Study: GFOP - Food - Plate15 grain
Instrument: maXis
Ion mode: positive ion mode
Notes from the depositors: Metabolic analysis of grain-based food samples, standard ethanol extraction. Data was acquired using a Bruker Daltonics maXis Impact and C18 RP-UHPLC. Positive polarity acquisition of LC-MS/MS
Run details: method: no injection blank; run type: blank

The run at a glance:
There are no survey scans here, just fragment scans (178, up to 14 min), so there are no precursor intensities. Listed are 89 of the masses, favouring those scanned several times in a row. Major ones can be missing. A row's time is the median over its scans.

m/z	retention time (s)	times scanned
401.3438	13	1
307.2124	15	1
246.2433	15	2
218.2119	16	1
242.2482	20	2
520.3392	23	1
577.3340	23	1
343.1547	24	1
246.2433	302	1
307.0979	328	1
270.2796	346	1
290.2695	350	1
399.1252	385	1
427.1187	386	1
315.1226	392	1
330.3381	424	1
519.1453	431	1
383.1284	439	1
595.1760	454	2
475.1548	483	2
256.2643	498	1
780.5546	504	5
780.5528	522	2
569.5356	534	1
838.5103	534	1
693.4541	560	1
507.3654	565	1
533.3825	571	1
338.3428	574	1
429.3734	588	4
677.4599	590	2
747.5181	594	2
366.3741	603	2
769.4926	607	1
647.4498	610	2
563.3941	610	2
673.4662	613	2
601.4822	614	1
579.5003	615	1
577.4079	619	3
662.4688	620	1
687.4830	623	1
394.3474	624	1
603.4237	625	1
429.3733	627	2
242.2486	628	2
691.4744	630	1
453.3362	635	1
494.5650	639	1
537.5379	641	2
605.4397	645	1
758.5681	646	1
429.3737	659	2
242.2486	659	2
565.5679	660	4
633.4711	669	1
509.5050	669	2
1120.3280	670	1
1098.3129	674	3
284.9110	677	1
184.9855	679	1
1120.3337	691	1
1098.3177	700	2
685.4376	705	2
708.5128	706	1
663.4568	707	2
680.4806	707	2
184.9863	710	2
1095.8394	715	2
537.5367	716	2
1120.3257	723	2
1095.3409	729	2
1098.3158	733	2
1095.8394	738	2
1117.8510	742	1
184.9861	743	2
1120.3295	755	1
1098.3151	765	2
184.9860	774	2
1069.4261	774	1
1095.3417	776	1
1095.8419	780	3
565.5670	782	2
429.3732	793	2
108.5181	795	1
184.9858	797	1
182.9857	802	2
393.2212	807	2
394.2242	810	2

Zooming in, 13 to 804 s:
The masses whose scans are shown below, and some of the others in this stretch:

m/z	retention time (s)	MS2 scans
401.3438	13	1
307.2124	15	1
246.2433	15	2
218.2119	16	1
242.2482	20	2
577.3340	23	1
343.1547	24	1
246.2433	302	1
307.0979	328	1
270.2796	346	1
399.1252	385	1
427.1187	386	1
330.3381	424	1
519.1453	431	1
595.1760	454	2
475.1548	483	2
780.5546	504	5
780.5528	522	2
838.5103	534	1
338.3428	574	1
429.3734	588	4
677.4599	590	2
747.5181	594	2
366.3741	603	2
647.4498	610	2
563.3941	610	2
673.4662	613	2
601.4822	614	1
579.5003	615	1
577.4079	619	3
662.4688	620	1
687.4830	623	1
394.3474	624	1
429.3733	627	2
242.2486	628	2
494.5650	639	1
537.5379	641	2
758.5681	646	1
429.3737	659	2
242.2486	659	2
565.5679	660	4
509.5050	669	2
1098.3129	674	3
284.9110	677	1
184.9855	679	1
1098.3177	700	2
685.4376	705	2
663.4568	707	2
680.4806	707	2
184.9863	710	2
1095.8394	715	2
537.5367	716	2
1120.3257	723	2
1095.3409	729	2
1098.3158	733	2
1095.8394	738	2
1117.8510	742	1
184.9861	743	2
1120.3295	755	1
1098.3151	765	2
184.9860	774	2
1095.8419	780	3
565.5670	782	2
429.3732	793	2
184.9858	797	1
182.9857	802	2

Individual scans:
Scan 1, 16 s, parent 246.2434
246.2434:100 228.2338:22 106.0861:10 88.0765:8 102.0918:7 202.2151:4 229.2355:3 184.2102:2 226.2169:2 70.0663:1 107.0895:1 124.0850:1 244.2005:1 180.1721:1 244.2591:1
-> Tentative composition C14H32NO2+. This spectrum alone may not be enough to confirm it.

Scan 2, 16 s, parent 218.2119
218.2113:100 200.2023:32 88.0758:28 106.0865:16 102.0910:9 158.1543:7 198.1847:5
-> The ion is C12H28NO2+. Confidence 1.00.
Peak formulas, by exact mass: 158.1543 = C9H20NO+ loss of C3H8O; 218.2113 = C12H28NO2+ (precursor)

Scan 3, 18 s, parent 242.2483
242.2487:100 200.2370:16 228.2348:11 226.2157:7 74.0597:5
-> The ion is C15H32NO+. Confidence 0.97.
Peak formulas, by exact mass: 74.0597 = C3H8NO+; 200.2370 = C13H30N+ loss of C2H2O; 226.2157 = C14H28NO+ loss of CH4; 242.2487 = C15H32NO+ (precursor)
Chance of each structure for C15H31NO [M+H]+: N-tridecylacetamide, CCCCCCCCCCCCCNC(C)=O, p=0.35; N-dodecyl-N-methylacetamide, CCCCCCCCCCCCN(C)C(C)=O, p=0.04; N-(3,3,7,7-tetramethylnonyl)acetamide, CCC(C)(C)CCCC(C)(C)CCNC(C)=O, p=0.03; other, p=0.58

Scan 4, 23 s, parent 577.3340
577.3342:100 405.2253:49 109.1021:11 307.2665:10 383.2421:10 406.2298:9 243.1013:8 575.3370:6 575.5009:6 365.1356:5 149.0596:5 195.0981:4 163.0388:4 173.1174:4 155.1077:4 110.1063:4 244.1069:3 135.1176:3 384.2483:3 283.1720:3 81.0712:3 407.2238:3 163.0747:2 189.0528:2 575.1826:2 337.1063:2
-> Tentative composition C30H50NaO9+. Confidence 0.55.
Peak formulas, by exact mass: 135.1176 = C10H15+; 149.0596 = C9H9O2+; 163.0388 = C9H7O3+; 163.0747 = C10H11O2+; 173.1174 = C9H17O3+; 189.0528 = C9H10NaO3+; 195.0981 = C9H16NaO3+; 243.1013 = C15H15O3+; 407.2238 = C17H36NaO9+; 577.3342 = C30H50NaO9+ (precursor)

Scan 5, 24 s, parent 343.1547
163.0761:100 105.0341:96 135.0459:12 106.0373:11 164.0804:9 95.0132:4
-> [M+H]+ of C20H22O5; best candidate, uncertain: Di(propylene glycol) dibenzoate, CC(COCC(C)OC(=O)c1ccccc1)OC(=O)c1ccccc1. Confidence 0.60. Likely class: Benzene and substituted derivatives.
Peak formulas, by exact mass: 105.0341 = C7H5O+; 163.0761 = C10H11O2+
Chance of each structure for C20H22O5 [M+H]+: Di(propylene glycol) dibenzoate, CC(COCC(C)OC(=O)c1ccccc1)OC(=O)c1ccccc1, p=0.60; 2-(2-benzoyloxypropoxy)propyl benzoate, CC(COC(=O)c1ccccc1)OCC(C)OC(=O)c1ccccc1, p=0.11; 3-(3-benzoyloxypropoxy)propyl benzoate, O=C(OCCCOCCCOC(=O)c1ccccc1)c1ccccc1, p=0.10; 2-(1-benzoyloxypropan-2-yloxy)propyl benzoate, CC(COC(=O)c1ccccc1)OC(C)COC(=O)c1ccccc1, p=0.09; other, p=0.10

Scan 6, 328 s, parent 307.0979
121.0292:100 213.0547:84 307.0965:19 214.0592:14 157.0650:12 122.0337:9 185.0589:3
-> Likely formula C19H14O4 ([M+H]+, ion C19H15O4+). Confidence 0.98.
Peak formulas, by exact mass: 121.0292 = C7H5O2+; 157.0650 = C11H9O+; 213.0547 = C13H9O3+ loss of C6H6O; 307.0965 = C19H15O4+ (precursor)
Chance of each structure for C19H14O4 [M+H]+: O=C(c1ccc(O)cc1)c1ccc(O)cc1-c1ccc(O)cc1, p=0.14; other, p=0.86

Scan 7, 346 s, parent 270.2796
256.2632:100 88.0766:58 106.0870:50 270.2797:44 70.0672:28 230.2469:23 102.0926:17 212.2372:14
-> Likely formula C17H35NO ([M+H]+, ion C17H36NO+). Confidence 0.84.
Peak formulas, by exact mass: 88.0766 = C4H10NO+; 212.2372 = C14H30N+ loss of C3H6O; 230.2469 = C14H32NO+ loss of C3H4; 256.2632 = C16H34NO+ loss of CH2; 270.2797 = C17H36NO+ (precursor)

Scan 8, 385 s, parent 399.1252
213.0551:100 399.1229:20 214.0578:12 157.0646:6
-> Likely formula C25H18O5 ([M+H]+, ion C25H19O5+). Confidence 0.74. Likely class: Benzene and substituted derivatives.
Peak formulas, by exact mass: 157.0646 = C11H9O+; 213.0551 = C13H9O3+; 399.1229 = C25H19O5+ (precursor)
Chance of each structure for C25H18O5 [M+H]+: bis[4-(4-hydroxyphenoxy)phenyl]methanone, O=C(c1ccc(Oc2ccc(O)cc2)cc1)c1ccc(Oc2ccc(O)cc2)cc1, p=0.17; bis[4-hydroxy-2-(4-hydroxyphenyl)phenyl]methanone, O=C(c1ccc(O)cc1-c1ccc(O)cc1)c1ccc(O)cc1-c1ccc(O)cc1, p=0.08; bis[4-(3-hydroxyphenoxy)phenyl]methanone, O=C(c1ccc(Oc2cccc(O)c2)cc1)c1ccc(Oc2cccc(O)c2)cc1, p=0.07; other, p=0.68

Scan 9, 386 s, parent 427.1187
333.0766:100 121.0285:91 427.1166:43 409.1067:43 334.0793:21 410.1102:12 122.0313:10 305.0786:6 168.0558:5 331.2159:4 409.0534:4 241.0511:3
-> Mass differences fit H2O to 409.1067. Ranked ion formulas (unconfirmed): C21H24NaO6S+ 0.19.

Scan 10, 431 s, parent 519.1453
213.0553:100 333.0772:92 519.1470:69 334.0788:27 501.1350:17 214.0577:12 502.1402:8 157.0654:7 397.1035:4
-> Mass differences fit H2O to 501.1350. Ranked ion formulas (unconfirmed): C20H27N2O14+ 0.66. If right, neutral C20H26N2O14, [M+H]+. Assuming C20H27N2O14+: fragment formulas: 501.1350 C20H25N2O13+, 333.0772 C8H17N2O12+, 213.0553 C13H9O3+, 157.0654 C11H9O+.

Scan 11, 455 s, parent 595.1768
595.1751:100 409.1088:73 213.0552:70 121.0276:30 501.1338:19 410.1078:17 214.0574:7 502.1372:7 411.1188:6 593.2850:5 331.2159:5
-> Tentative composition C38H27O7+. Confidence 0.58.
Peak formulas, by exact mass: 121.0276 = C7H5O2+; 213.0552 = C13H9O3+; 409.1088 = C26H17O5+; 501.1338 = C32H21O6+ loss of C6H6O; 595.1751 = C38H27O7+ (precursor)

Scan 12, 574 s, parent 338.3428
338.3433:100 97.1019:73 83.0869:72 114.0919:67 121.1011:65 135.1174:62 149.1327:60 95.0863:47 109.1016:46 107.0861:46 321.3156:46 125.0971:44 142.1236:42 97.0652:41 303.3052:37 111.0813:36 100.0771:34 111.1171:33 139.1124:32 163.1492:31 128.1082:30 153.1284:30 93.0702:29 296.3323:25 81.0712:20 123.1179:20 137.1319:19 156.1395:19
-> Likely formula C22H43NO ([M+H]+, ion C22H44NO+). Confidence 0.94. Likely class: Fatty Acyls.
Peak formulas, by exact mass: 93.0702 = C7H9+; 95.0863 = C7H11+; 97.0652 = C6H9O+; 97.1019 = C7H13+; 107.0861 = C8H11+; 109.1016 = C8H13+; 111.0813 = C7H11O+; 111.1171 = C8H15+; 114.0919 = C6H12NO+; 121.1011 = C9H13+; 125.0971 = C8H13O+; 135.1174 = C10H15+; 137.1319 = C10H17+; 139.1124 = C9H15O+; 142.1236 = C8H16NO+; 149.1327 = C11H17+; 296.3323 = C20H42N+ loss of C2H2O; 303.3052 = C22H39+ loss of H2O + NH3; 321.3156 = C22H41O+ loss of NH3; 338.3433 = C22H44NO+ (precursor)

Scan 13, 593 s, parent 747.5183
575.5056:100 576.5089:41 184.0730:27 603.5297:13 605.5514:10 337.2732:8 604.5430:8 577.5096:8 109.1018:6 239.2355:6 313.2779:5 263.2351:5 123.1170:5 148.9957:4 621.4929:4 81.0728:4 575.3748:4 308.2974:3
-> Likely formula C40H75O10P ([M+H]+, ion C40H76O10P+). Confidence 0.98. Likely class: Glycerophospholipids.
Peak formulas, by exact mass: 109.1018 = C8H13+; 123.1170 = C9H15+; 337.2732 = C21H37O3+; 575.5056 = C37H67O4+; 605.5514 = C39H73O4+

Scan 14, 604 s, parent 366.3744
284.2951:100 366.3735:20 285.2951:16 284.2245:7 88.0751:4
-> [M+H]+ of C24H47NO; probably N-cyclohexyloctadecanamide, CCCCCCCCCCCCCCCCCC(=O)NC1CCCCC1 or a near isomer. Confidence 0.78. Likely class: Fatty Acyls.
Peak formulas, by exact mass: 88.0751 = C4H10NO+; 284.2951 = C18H38NO+ loss of C6H10; 366.3735 = C24H48NO+ (precursor)

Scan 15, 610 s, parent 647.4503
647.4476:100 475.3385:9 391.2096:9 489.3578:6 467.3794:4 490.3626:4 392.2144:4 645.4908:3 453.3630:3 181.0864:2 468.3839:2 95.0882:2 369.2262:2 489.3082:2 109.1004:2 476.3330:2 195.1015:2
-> Tentative composition C36H64NaO8+.
Peak formulas, by exact mass: 109.1004 = C8H13+; 181.0864 = C10H13O3+; 195.1015 = C11H15O3+; 391.2096 = C20H32NaO6+; 475.3385 = C27H48NaO5+; 489.3578 = C30H49O5+; 647.4476 = C36H64NaO8+ (precursor)

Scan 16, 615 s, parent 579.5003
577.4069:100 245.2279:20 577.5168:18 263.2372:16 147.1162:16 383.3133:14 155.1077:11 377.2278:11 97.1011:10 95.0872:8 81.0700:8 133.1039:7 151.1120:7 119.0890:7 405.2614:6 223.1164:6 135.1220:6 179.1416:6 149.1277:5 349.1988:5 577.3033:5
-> Small ions: 151.1120 C10H15O+, 149.1277 C6H17N2O2+, 147.1162 C11H15+, 97.1011 C7H13+, 81.0700 C6H9+.

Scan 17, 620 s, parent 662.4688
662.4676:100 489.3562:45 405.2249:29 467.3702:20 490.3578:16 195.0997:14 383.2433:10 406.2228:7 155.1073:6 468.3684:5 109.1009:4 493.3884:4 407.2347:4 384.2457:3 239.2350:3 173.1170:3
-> Small ions: 155.1073 C9H15O2+, 109.1009 C8H13+.

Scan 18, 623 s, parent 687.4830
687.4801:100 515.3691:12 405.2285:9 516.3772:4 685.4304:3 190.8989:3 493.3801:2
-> Tentative composition C39H68NaO8+.
Peak formulas, by exact mass: 405.2285 = C23H33O6+; 515.3691 = C30H52NaO5+; 516.3772 = C30H53NaO5+•; 687.4801 = C39H68NaO8+ (precursor)

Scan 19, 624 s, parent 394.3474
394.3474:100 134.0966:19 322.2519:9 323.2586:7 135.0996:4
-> Likely DODPA, CC(C)(C)CC(C)(C)c1ccc(Nc2ccc(C(C)(C)CC(C)(C)C)cc2)cc1 (C28H43N, [M+H]+). Confidence 0.71. Likely class: Benzene and substituted derivatives.
Peak formulas, by exact mass: 134.0966 = C9H12N+; 322.2519 = C23H32N+ from *C(C)(C)c1ccc(Nc2ccc(C(C)(C)CC(C)(C)C)cc2)cc1; 394.3474 = C28H44N+ (precursor)
Chance of each structure for C28H43N [M+H]+: DODPA, CC(C)(C)CC(C)(C)c1ccc(Nc2ccc(C(C)(C)CC(C)(C)C)cc2)cc1, p=0.71; CCCCCC(C)(C)c1ccc(Nc2ccc(C(C)(C)CCCCC)cc2)cc1, p=0.12; CCC(C)(C)C(C)(C)c1ccc(Nc2ccc(C(C)(C)C(C)(C)CC)cc2)cc1, p=0.04; other, p=0.13

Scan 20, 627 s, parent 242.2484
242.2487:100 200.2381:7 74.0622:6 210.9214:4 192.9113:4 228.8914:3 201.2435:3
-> Tentative composition C15H32NO+.

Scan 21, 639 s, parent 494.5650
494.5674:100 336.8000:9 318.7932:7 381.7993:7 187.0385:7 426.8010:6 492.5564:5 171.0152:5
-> Likely inorganic or metal-containing ion. Confidence 0.80.

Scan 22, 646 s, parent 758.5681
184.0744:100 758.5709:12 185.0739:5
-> phosphatidylcholine; PC 34:2; C42H80NO8P; [M+H]+.

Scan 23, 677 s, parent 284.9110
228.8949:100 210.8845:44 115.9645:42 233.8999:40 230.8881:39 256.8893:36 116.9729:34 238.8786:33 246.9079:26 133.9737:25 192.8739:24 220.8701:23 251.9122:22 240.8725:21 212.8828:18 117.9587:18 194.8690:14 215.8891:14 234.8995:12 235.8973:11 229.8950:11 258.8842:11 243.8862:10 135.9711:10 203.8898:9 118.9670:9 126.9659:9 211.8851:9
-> Likely inorganic or metal-containing ion. Confidence 0.80.

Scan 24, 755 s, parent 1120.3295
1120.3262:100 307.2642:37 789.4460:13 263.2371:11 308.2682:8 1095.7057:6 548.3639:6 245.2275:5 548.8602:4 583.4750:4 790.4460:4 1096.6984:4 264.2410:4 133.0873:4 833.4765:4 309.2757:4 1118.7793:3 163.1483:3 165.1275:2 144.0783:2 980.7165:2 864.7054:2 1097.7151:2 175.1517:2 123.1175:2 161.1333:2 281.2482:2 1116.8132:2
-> Small ions: 165.1275 C11H17O+, 163.1483 C12H19+.

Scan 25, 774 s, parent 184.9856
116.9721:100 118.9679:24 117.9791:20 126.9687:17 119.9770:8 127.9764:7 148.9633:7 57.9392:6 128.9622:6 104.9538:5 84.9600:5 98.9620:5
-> Likely inorganic or metal-containing ion. Confidence 0.80.

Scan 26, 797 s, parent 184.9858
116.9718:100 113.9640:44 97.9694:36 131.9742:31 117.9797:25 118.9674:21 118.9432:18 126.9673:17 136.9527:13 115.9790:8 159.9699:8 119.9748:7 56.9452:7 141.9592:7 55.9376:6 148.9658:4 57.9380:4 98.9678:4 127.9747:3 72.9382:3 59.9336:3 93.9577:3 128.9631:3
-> Likely inorganic or metal-containing ion. This scan alone may not settle the call. Confidence 0.78.

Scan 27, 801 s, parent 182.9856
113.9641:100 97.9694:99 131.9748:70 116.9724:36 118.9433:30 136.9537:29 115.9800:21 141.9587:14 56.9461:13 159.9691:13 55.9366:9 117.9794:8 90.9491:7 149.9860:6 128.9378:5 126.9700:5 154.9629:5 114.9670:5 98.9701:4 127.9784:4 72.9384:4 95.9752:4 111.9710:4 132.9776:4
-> Likely inorganic or metal-containing ion. Confidence 0.80.

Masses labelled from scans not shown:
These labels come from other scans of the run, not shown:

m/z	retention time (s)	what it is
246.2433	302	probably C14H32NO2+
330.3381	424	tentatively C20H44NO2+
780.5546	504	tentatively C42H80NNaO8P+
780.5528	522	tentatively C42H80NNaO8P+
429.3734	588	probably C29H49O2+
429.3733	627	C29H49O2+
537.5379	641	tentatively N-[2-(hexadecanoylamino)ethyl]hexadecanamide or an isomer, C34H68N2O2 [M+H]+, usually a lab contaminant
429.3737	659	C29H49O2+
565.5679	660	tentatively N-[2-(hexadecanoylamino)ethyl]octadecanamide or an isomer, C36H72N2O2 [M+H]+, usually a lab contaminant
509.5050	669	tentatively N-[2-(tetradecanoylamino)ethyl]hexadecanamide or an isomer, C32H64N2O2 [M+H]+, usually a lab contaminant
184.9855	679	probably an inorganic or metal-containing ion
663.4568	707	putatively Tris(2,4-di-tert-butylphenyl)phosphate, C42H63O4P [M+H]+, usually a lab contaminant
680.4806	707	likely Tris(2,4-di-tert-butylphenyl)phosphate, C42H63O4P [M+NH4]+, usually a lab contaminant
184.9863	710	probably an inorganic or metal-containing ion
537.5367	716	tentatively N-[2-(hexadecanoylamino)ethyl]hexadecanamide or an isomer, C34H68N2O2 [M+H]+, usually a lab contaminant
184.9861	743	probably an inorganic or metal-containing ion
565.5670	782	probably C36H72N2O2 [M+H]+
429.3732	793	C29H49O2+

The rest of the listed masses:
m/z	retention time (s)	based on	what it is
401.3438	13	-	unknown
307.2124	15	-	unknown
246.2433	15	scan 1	tentatively C14H32NO2+
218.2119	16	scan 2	C12H28NO2+
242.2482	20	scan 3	C15H32NO+
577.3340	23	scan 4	tentatively C30H50NaO9+
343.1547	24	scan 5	tentatively Di(propylene glycol) dibenzoate, C20H22O5 [M+H]+, usually a lab contaminant
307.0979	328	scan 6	probably C19H14O4 [M+H]+
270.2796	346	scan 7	probably C17H35NO [M+H]+
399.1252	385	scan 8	probably C25H18O5 [M+H]+
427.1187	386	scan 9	unknown
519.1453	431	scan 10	unknown
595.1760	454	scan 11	tentatively C38H27O7+
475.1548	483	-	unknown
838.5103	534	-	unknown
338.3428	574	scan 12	probably C22H43NO [M+H]+
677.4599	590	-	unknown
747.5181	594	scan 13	probably C40H75O10P [M+H]+
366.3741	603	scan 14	likely N-cyclohexyloctadecanamide or an isomer, C24H47NO [M+H]+, usually a lab contaminant
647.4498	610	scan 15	tentatively C36H64NaO8+
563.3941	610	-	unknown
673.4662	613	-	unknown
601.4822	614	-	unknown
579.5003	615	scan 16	unknown
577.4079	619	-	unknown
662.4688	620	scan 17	unknown
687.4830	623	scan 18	tentatively C39H68NaO8+
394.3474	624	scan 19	likely DODPA, C28H43N [M+H]+, usually a lab contaminant
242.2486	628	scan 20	tentatively C15H32NO+
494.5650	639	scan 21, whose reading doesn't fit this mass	unknown
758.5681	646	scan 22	PC 34:2, C42H80NO8P [M+H]+
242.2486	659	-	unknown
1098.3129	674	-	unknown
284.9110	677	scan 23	probably an inorganic or metal-containing ion
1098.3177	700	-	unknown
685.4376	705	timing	probably [M+Na]+ of the molecule that gives 663.4568 (putatively Tris(2,4-di-tert-butylphenyl)phosphate), usually a lab contaminant
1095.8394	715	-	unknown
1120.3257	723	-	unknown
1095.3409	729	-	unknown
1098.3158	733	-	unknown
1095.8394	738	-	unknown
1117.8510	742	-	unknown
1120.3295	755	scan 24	unknown
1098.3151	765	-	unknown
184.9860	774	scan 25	probably an inorganic or metal-containing ion
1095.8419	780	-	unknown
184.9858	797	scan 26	probably an inorganic or metal-containing ion
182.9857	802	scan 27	probably an inorganic or metal-containing ion

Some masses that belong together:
- At 707 s, 2 masses probably come from one molecule, putatively Tris(2,4-di-tert-butylphenyl)phosphate (C42H63O4P), usually a lab contaminant: 663.4568 [M+H]+ and 685.4376 [M+Na]+.